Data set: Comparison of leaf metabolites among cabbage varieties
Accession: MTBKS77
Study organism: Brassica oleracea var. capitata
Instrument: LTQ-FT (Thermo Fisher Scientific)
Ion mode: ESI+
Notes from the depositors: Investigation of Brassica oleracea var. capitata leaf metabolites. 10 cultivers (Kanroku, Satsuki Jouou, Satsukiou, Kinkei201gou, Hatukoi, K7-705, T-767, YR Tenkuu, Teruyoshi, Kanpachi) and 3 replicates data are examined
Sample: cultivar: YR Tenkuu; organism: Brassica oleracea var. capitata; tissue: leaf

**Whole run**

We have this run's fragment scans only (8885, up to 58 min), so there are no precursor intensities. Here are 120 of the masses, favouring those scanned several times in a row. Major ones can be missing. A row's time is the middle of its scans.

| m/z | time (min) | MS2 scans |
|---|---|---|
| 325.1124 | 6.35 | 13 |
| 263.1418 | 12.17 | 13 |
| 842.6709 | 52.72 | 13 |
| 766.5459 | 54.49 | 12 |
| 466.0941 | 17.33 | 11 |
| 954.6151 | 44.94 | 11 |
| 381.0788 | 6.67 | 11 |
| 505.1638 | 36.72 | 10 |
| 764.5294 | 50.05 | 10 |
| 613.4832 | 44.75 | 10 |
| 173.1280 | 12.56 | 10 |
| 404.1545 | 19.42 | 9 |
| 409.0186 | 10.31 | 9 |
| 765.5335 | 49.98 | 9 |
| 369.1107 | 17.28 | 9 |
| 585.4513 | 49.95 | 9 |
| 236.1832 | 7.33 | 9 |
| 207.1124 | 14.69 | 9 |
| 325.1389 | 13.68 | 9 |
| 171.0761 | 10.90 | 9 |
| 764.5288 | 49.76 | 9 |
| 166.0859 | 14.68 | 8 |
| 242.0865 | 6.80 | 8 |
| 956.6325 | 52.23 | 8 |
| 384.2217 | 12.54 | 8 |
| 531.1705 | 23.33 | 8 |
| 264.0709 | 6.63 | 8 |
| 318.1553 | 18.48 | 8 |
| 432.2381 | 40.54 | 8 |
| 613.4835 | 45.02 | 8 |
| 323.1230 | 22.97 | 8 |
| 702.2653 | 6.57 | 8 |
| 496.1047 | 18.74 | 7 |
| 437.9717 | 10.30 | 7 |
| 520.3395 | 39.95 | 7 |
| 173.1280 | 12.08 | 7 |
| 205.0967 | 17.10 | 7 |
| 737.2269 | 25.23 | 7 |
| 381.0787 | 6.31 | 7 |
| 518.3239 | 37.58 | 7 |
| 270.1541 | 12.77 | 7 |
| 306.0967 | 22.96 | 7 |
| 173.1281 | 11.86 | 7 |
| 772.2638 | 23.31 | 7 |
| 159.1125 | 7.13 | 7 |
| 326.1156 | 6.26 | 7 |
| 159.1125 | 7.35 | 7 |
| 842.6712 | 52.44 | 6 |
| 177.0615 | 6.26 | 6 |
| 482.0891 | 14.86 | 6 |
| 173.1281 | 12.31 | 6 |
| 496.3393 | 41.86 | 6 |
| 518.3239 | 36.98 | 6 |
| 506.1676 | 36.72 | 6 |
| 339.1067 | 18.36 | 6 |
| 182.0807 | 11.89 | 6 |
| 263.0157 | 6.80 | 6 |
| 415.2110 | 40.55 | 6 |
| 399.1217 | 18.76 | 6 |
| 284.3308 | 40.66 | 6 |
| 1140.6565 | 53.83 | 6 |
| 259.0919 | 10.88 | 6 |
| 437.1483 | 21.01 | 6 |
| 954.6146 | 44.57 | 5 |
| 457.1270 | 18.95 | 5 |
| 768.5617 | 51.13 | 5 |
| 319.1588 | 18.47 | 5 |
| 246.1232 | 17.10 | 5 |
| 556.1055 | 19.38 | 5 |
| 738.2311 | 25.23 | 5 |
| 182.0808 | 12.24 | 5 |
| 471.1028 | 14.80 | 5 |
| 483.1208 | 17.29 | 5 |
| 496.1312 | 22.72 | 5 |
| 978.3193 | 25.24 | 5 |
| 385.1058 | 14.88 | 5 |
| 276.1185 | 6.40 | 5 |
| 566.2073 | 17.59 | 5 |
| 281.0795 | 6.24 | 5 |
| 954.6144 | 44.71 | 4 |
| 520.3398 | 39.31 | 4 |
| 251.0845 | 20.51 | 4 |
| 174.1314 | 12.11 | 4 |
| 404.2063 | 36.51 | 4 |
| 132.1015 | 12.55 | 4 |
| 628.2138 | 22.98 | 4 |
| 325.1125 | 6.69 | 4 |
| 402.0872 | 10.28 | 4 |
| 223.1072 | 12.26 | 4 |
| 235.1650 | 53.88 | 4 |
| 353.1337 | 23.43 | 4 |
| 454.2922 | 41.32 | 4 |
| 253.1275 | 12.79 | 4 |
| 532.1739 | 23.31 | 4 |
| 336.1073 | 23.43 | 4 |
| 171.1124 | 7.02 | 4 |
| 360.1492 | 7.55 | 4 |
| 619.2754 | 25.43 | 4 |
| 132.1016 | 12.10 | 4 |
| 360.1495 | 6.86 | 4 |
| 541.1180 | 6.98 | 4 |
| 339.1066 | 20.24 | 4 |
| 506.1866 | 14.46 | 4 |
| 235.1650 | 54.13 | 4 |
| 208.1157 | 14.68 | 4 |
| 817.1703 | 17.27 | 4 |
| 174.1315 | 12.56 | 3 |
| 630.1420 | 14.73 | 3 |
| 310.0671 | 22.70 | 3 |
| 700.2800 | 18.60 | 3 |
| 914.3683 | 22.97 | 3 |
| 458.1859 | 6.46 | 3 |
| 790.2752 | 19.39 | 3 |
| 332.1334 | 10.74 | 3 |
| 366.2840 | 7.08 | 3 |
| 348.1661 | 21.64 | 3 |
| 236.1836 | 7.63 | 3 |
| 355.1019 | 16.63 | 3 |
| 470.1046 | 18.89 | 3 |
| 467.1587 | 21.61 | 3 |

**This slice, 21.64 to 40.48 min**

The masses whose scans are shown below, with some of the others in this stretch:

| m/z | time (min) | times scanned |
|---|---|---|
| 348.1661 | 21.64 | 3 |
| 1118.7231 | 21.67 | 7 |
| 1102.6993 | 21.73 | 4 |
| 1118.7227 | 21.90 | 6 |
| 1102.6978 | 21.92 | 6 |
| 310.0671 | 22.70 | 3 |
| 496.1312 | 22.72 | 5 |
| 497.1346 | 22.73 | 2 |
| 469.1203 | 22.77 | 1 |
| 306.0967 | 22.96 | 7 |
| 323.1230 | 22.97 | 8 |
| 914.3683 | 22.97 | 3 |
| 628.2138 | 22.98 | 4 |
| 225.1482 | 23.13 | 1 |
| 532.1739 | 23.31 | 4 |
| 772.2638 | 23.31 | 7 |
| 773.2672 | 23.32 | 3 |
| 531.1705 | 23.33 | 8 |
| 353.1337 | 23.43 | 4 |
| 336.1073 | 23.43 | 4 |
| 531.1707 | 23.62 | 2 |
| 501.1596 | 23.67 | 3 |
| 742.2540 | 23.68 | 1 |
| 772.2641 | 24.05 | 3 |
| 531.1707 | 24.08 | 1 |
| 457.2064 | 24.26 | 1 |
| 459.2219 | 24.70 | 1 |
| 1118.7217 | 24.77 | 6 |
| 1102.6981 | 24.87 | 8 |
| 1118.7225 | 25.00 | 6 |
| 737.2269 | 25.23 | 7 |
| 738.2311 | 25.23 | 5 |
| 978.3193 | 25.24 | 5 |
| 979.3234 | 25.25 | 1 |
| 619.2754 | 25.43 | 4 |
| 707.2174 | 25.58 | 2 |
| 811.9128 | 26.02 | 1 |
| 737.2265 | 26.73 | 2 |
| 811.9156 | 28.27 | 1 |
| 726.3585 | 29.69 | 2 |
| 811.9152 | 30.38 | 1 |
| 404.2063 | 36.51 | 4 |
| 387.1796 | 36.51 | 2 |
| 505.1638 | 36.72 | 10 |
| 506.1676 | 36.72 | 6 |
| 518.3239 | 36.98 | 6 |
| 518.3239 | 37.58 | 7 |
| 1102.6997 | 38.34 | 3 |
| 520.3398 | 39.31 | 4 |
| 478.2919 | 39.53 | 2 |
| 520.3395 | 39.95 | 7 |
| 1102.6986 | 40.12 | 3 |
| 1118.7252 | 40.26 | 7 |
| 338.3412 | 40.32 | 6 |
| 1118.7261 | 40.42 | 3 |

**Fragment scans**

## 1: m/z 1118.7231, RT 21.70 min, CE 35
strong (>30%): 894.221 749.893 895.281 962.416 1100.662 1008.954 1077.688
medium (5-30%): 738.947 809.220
Best ion formula, uncertain: C60H96N9O11+. This ion alone may not settle the call. Much of the strong signal is not assigned to this ion.

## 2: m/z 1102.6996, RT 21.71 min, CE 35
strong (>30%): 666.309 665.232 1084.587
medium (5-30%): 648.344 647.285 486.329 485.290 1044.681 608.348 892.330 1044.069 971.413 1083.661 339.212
Tentatively Aureobasidin A, CCC(C)C1NC(=O)C2CCCN2C(=O)C(Cc2ccccc2)N(C)C(=O)C(Cc2ccccc2)NC(=O)C(C(C)C)N(C)C(=O)C(C(C)CC)OC(=O)C(C(C)(C)O)N(C)C(=O)C(CC(C)C)NC(=O)C(C(C)C)N(C)C1=O or a related isomer (C60H92N8O11, [M+H]+). What was isolated is the M+1 isotope of that ion. Confidence 0.52.

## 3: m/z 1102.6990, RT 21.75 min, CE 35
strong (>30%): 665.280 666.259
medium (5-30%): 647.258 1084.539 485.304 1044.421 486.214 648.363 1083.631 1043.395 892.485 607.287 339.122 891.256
Tentatively Aureobasidin A, CCC(C)C1NC(=O)C2CCCN2C(=O)C(Cc2ccccc2)N(C)C(=O)C(Cc2ccccc2)NC(=O)C(C(C)C)N(C)C(=O)C(C(C)CC)OC(=O)C(C(C)(C)O)N(C)C(=O)C(CC(C)C)NC(=O)C(C(C)C)N(C)C1=O or a related isomer (C60H92N8O11, [M+H]+). What was isolated is the M+1 isotope of that ion. Confidence 0.52.

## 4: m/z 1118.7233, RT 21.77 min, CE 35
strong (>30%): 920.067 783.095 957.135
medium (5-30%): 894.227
Best ion formula, uncertain: C60H96N9O11+. This ion alone may not settle the call. Much of the strong signal is not assigned to this ion.

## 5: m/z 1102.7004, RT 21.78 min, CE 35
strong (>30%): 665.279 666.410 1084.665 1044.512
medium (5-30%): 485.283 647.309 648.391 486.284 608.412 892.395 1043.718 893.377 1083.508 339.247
Tentatively Aureobasidin A, CCC(C)C1NC(=O)C2CCCN2C(=O)C(Cc2ccccc2)N(C)C(=O)C(Cc2ccccc2)NC(=O)C(C(C)C)N(C)C(=O)C(C(C)CC)OC(=O)C(C(C)(C)O)N(C)C(=O)C(CC(C)C)NC(=O)C(C(C)C)N(C)C1=O or a related isomer (C60H92N8O11, [M+H]+). What was isolated is the M+1 isotope of that ion. Confidence 0.52.

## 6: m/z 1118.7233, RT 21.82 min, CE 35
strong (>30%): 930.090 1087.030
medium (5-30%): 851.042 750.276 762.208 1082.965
Best ion formula, uncertain: C60H96N9O11+. This ion alone may not settle the call. Much of the strong signal is not assigned to this ion.

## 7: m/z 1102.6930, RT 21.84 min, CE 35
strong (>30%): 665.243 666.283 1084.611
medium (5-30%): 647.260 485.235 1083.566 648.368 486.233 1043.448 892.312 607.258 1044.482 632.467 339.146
Tentatively Aureobasidin A, CCC(C)C1NC(=O)C2CCCN2C(=O)C(Cc2ccccc2)N(C)C(=O)C(Cc2ccccc2)NC(=O)C(C(C)C)N(C)C(=O)C(C(C)CC)OC(=O)C(C(C)(C)O)N(C)C(=O)C(CC(C)C)NC(=O)C(C(C)C)N(C)C1=O or a related isomer (C60H92N8O11, [M+H]+). What was isolated is the M+1 isotope of that ion. Confidence 0.52.

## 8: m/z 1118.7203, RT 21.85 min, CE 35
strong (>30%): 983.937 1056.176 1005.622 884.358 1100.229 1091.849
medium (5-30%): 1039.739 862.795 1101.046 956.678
Best ion formula, uncertain: C60H96N9O11+. This ion alone may not settle the call. Much of the strong signal is not assigned to this ion.

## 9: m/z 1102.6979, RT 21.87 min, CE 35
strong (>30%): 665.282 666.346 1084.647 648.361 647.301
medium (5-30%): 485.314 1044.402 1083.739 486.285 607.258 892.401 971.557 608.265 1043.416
Tentatively Aureobasidin A, CCC(C)C1NC(=O)C2CCCN2C(=O)C(Cc2ccccc2)N(C)C(=O)C(Cc2ccccc2)NC(=O)C(C(C)C)N(C)C(=O)C(C(C)CC)OC(=O)C(C(C)(C)O)N(C)C(=O)C(CC(C)C)NC(=O)C(C(C)C)N(C)C1=O or a related isomer (C60H92N8O11, [M+H]+). What was isolated is the M+1 isotope of that ion. Confidence 0.52.

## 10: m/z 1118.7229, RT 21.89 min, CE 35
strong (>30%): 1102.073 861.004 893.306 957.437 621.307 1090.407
Best ion formula, uncertain: C60H96N9O11+. This ion alone may not settle the call. Much of the strong signal is not assigned to this ion.

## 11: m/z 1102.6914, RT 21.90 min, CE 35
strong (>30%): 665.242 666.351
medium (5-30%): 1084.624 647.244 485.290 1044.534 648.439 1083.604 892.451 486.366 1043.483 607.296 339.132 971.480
Tentatively Aureobasidin A, CCC(C)C1NC(=O)C2CCCN2C(=O)C(Cc2ccccc2)N(C)C(=O)C(Cc2ccccc2)NC(=O)C(C(C)C)N(C)C(=O)C(C(C)CC)OC(=O)C(C(C)(C)O)N(C)C(=O)C(CC(C)C)NC(=O)C(C(C)C)N(C)C1=O or a related isomer (C60H92N8O11, [M+H]+). What was isolated is the M+1 isotope of that ion. Confidence 0.51.

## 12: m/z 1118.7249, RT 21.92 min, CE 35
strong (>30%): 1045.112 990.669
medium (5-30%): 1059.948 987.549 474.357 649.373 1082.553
Best ion formula, uncertain: C60H96N9O11+. This ion alone may not settle the call. Much of the strong signal is not assigned to this ion.

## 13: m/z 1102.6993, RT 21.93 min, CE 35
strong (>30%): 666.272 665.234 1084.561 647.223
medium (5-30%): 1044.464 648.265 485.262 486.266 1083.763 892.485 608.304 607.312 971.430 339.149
Tentatively Aureobasidin A, CCC(C)C1NC(=O)C2CCCN2C(=O)C(Cc2ccccc2)N(C)C(=O)C(Cc2ccccc2)NC(=O)C(C(C)C)N(C)C(=O)C(C(C)CC)OC(=O)C(C(C)(C)O)N(C)C(=O)C(CC(C)C)NC(=O)C(C(C)C)N(C)C1=O or a related isomer (C60H92N8O11, [M+H]+). What was isolated is the M+1 isotope of that ion. Confidence 0.52.

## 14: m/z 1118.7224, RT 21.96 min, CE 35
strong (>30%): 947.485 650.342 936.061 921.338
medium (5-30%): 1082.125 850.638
Best ion formula, uncertain: C60H96N9O11+. This ion alone may not settle the call. Much of the strong signal is not assigned to this ion.

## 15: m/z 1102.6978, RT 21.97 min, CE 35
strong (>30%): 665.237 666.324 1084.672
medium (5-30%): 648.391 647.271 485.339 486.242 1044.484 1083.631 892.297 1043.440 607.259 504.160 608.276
Tentatively Aureobasidin A, CCC(C)C1NC(=O)C2CCCN2C(=O)C(Cc2ccccc2)N(C)C(=O)C(Cc2ccccc2)NC(=O)C(C(C)C)N(C)C(=O)C(C(C)CC)OC(=O)C(C(C)(C)O)N(C)C(=O)C(CC(C)C)NC(=O)C(C(C)C)N(C)C1=O or a related isomer (C60H92N8O11, [M+H]+). What was isolated is the M+1 isotope of that ion. Confidence 0.52.

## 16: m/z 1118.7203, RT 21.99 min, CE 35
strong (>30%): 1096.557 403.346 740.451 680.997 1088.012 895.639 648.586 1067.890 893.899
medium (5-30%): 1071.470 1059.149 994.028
Best ion formula, uncertain: C60H96N9O11+. This ion alone may not settle the call. Much of the strong signal is not assigned to this ion.

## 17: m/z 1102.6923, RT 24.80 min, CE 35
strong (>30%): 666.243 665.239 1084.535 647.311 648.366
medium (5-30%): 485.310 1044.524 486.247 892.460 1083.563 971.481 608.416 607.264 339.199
Tentatively Aureobasidin A, CCC(C)C1NC(=O)C2CCCN2C(=O)C(Cc2ccccc2)N(C)C(=O)C(Cc2ccccc2)NC(=O)C(C(C)C)N(C)C(=O)C(C(C)CC)OC(=O)C(C(C)(C)O)N(C)C(=O)C(CC(C)C)NC(=O)C(C(C)C)N(C)C1=O or a related isomer (C60H92N8O11, [M+H]+). What was isolated is the M+1 isotope of that ion. Confidence 0.51.

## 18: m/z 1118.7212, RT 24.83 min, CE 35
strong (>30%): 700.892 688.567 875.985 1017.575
Best ion formula, uncertain: C60H96N9O11+. This ion alone may not settle the call. Much of the strong signal is not assigned to this ion.

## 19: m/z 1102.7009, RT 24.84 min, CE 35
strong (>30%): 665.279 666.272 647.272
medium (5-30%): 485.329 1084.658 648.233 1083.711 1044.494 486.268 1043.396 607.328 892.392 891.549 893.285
Tentatively Aureobasidin A, CCC(C)C1NC(=O)C2CCCN2C(=O)C(Cc2ccccc2)N(C)C(=O)C(Cc2ccccc2)NC(=O)C(C(C)C)N(C)C(=O)C(C(C)CC)OC(=O)C(C(C)(C)O)N(C)C(=O)C(CC(C)C)NC(=O)C(C(C)C)N(C)C1=O or a related isomer (C60H92N8O11, [M+H]+). What was isolated is the M+1 isotope of that ion. Confidence 0.52.

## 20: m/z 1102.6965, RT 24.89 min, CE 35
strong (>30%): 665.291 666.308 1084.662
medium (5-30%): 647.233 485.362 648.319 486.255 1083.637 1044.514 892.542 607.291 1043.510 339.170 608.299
Tentatively Aureobasidin A, CCC(C)C1NC(=O)C2CCCN2C(=O)C(Cc2ccccc2)N(C)C(=O)C(Cc2ccccc2)NC(=O)C(C(C)C)N(C)C(=O)C(C(C)CC)OC(=O)C(C(C)(C)O)N(C)C(=O)C(CC(C)C)NC(=O)C(C(C)C)N(C)C1=O or a related isomer (C60H92N8O11, [M+H]+). What was isolated is the M+1 isotope of that ion. Confidence 0.52.

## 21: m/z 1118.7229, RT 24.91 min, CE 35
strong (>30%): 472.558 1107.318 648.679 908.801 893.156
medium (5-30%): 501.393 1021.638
Best ion formula, uncertain: C60H96N9O11+. This ion alone may not settle the call. Much of the strong signal is not assigned to this ion.

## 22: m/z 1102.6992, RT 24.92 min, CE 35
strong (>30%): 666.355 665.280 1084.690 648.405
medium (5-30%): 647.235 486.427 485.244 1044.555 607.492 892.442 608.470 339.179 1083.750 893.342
Tentatively Aureobasidin A, CCC(C)C1NC(=O)C2CCCN2C(=O)C(Cc2ccccc2)N(C)C(=O)C(Cc2ccccc2)NC(=O)C(C(C)C)N(C)C(=O)C(C(C)CC)OC(=O)C(C(C)(C)O)N(C)C(=O)C(CC(C)C)NC(=O)C(C(C)C)N(C)C1=O or a related isomer (C60H92N8O11, [M+H]+). What was isolated is the M+1 isotope of that ion. Confidence 0.52.

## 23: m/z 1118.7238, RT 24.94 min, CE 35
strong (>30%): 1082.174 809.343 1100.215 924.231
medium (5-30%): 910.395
Best ion formula, uncertain: C60H96N9O11+. This ion alone may not settle the call. Much of the strong signal is not assigned to this ion.

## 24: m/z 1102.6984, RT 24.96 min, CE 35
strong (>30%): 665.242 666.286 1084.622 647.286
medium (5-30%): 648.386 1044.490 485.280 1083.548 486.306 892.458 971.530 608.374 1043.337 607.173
Tentatively Aureobasidin A, CCC(C)C1NC(=O)C2CCCN2C(=O)C(Cc2ccccc2)N(C)C(=O)C(Cc2ccccc2)NC(=O)C(C(C)C)N(C)C(=O)C(C(C)CC)OC(=O)C(C(C)(C)O)N(C)C(=O)C(CC(C)C)NC(=O)C(C(C)C)N(C)C1=O or a related isomer (C60H92N8O11, [M+H]+). What was isolated is the M+1 isotope of that ion. Confidence 0.52.

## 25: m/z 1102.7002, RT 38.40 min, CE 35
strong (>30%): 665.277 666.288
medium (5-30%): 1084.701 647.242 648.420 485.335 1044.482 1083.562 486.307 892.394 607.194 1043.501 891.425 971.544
Tentatively Aureobasidin A, CCC(C)C1NC(=O)C2CCCN2C(=O)C(Cc2ccccc2)N(C)C(=O)C(Cc2ccccc2)NC(=O)C(C(C)C)N(C)C(=O)C(C(C)CC)OC(=O)C(C(C)(C)O)N(C)C(=O)C(CC(C)C)NC(=O)C(C(C)C)N(C)C1=O or a related isomer (C60H92N8O11, [M+H]+). What was isolated is the M+1 isotope of that ion. Confidence 0.52.

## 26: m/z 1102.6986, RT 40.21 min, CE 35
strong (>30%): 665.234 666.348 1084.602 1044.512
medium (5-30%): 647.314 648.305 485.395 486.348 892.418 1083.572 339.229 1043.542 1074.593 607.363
Tentatively Aureobasidin A, CCC(C)C1NC(=O)C2CCCN2C(=O)C(Cc2ccccc2)N(C)C(=O)C(Cc2ccccc2)NC(=O)C(C(C)C)N(C)C(=O)C(C(C)CC)OC(=O)C(C(C)(C)O)N(C)C(=O)C(CC(C)C)NC(=O)C(C(C)C)N(C)C1=O or a related isomer (C60H92N8O11, [M+H]+). Confidence 0.52. Likely class: Peptidomimetics. What was isolated is the M+1 isotope of that ion.

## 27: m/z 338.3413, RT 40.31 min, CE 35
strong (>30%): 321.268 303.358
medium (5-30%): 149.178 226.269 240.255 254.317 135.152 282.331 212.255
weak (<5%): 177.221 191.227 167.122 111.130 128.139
The ion is C22H44NO+. This scan alone may not settle the call. Much of the strong signal is not assigned to this ion.

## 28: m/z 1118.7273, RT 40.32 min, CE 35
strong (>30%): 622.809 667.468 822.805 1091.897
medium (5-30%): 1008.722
Best ion formula, uncertain: C60H96N9O11+. This ion alone may not settle the call. Much of the strong signal is not assigned to this ion.

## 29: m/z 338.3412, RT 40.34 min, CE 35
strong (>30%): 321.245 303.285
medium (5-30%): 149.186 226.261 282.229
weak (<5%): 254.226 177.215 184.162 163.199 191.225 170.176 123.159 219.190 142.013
The ion is C22H44NO+. This scan alone may not settle the call. Much of the strong signal is not assigned to this ion.

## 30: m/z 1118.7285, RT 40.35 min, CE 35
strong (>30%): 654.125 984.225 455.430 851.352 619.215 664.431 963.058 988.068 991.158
Best ion formula, uncertain: C60H96N9O11+. This ion alone may not settle the call. Much of the strong signal is not assigned to this ion.

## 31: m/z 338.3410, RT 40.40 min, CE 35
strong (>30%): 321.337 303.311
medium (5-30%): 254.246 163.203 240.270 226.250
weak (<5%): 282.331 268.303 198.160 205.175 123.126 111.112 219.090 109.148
The ion is C22H44NO+. This scan alone may not settle the call. Confidence 0.98.
Assigned peaks: 254.246 C16H32NO+; 240.270 C16H34N+

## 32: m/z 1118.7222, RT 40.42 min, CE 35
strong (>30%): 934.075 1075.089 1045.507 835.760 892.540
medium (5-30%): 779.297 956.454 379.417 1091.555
Best ion formula, uncertain: C60H96N9O11+. This ion alone may not settle the call. Much of the strong signal is not assigned to this ion.

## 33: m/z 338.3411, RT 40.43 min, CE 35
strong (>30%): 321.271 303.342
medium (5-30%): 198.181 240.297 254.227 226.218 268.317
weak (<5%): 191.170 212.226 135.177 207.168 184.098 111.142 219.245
The ion is C22H44NO+. This scan alone may not settle the call. Much of the strong signal is not assigned to this ion.

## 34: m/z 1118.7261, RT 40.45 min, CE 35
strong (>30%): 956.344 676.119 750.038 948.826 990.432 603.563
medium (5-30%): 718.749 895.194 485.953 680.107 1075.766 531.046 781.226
Best ion formula, uncertain: C60H96N9O11+. This ion alone may not settle the call. Much of the strong signal is not assigned to this ion.

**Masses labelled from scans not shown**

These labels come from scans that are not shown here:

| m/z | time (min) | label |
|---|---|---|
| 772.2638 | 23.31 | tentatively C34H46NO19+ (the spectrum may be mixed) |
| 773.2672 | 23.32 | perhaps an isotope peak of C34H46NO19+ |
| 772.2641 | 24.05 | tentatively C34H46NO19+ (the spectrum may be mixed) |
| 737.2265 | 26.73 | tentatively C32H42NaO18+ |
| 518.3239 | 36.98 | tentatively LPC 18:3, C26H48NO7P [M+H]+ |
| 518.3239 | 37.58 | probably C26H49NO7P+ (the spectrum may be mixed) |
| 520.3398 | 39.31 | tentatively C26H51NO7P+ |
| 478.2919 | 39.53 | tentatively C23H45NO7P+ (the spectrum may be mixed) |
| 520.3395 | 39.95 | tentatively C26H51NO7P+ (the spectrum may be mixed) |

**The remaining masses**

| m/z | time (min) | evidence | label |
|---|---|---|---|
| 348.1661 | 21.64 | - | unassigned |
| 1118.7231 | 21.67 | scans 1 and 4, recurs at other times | tentatively C60H96N9O11+ (the spectrum may be mixed) (perhaps background, or a peak's tail) |
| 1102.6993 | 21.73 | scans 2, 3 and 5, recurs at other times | perhaps an isotope peak of C60H93N8O11+ (perhaps background, or a peak's tail) |
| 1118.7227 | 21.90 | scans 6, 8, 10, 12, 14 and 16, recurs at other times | tentatively C60H96N9O11+ (the spectrum may be mixed) (perhaps background, or a peak's tail) |
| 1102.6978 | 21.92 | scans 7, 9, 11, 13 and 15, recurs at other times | perhaps an isotope peak of C60H93N8O11+ (perhaps background, or a peak's tail) |
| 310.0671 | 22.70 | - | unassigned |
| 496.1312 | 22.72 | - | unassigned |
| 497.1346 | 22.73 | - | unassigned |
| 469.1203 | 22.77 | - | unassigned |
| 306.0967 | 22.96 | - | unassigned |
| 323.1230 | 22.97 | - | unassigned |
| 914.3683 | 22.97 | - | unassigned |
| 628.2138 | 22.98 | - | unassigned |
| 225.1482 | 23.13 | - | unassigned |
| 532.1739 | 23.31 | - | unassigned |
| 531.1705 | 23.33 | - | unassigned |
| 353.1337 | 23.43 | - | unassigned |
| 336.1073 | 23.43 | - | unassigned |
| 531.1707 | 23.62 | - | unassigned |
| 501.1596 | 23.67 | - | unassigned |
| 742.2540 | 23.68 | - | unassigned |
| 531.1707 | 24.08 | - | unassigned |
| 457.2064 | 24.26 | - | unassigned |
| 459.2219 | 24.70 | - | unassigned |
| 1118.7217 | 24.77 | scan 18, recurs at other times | tentatively C60H96N9O11+ (the spectrum may be mixed) (perhaps background, or a peak's tail) |
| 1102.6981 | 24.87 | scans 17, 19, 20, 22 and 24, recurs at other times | perhaps an isotope peak of C60H93N8O11+ (perhaps background, or a peak's tail) |
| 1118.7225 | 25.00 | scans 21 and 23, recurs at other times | tentatively C60H96N9O11+ (the spectrum may be mixed) (perhaps background, or a peak's tail) |
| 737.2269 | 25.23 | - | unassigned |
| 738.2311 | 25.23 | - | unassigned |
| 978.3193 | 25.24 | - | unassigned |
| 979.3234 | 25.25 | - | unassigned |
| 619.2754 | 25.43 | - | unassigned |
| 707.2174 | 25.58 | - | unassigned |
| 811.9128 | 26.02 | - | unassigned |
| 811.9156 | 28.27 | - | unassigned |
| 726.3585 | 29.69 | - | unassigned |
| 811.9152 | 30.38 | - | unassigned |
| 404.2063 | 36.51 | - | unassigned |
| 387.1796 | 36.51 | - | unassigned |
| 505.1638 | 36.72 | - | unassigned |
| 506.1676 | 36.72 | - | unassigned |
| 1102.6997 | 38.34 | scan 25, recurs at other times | perhaps an isotope peak of C60H93N8O11+ (perhaps background, or a peak's tail) |
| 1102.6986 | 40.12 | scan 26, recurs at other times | perhaps an isotope peak of C60H93N8O11+ (perhaps background, or a peak's tail) |
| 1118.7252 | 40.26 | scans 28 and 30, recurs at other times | tentatively C60H96N9O11+ (the spectrum may be mixed) (perhaps background, or a peak's tail) |
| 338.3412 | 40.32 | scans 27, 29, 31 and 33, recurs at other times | probably C22H44NO+ (the spectrum may be mixed) (perhaps background, or a peak's tail) |
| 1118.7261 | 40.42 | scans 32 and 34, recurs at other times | tentatively C60H96N9O11+ (the spectrum may be mixed) (perhaps background, or a peak's tail) |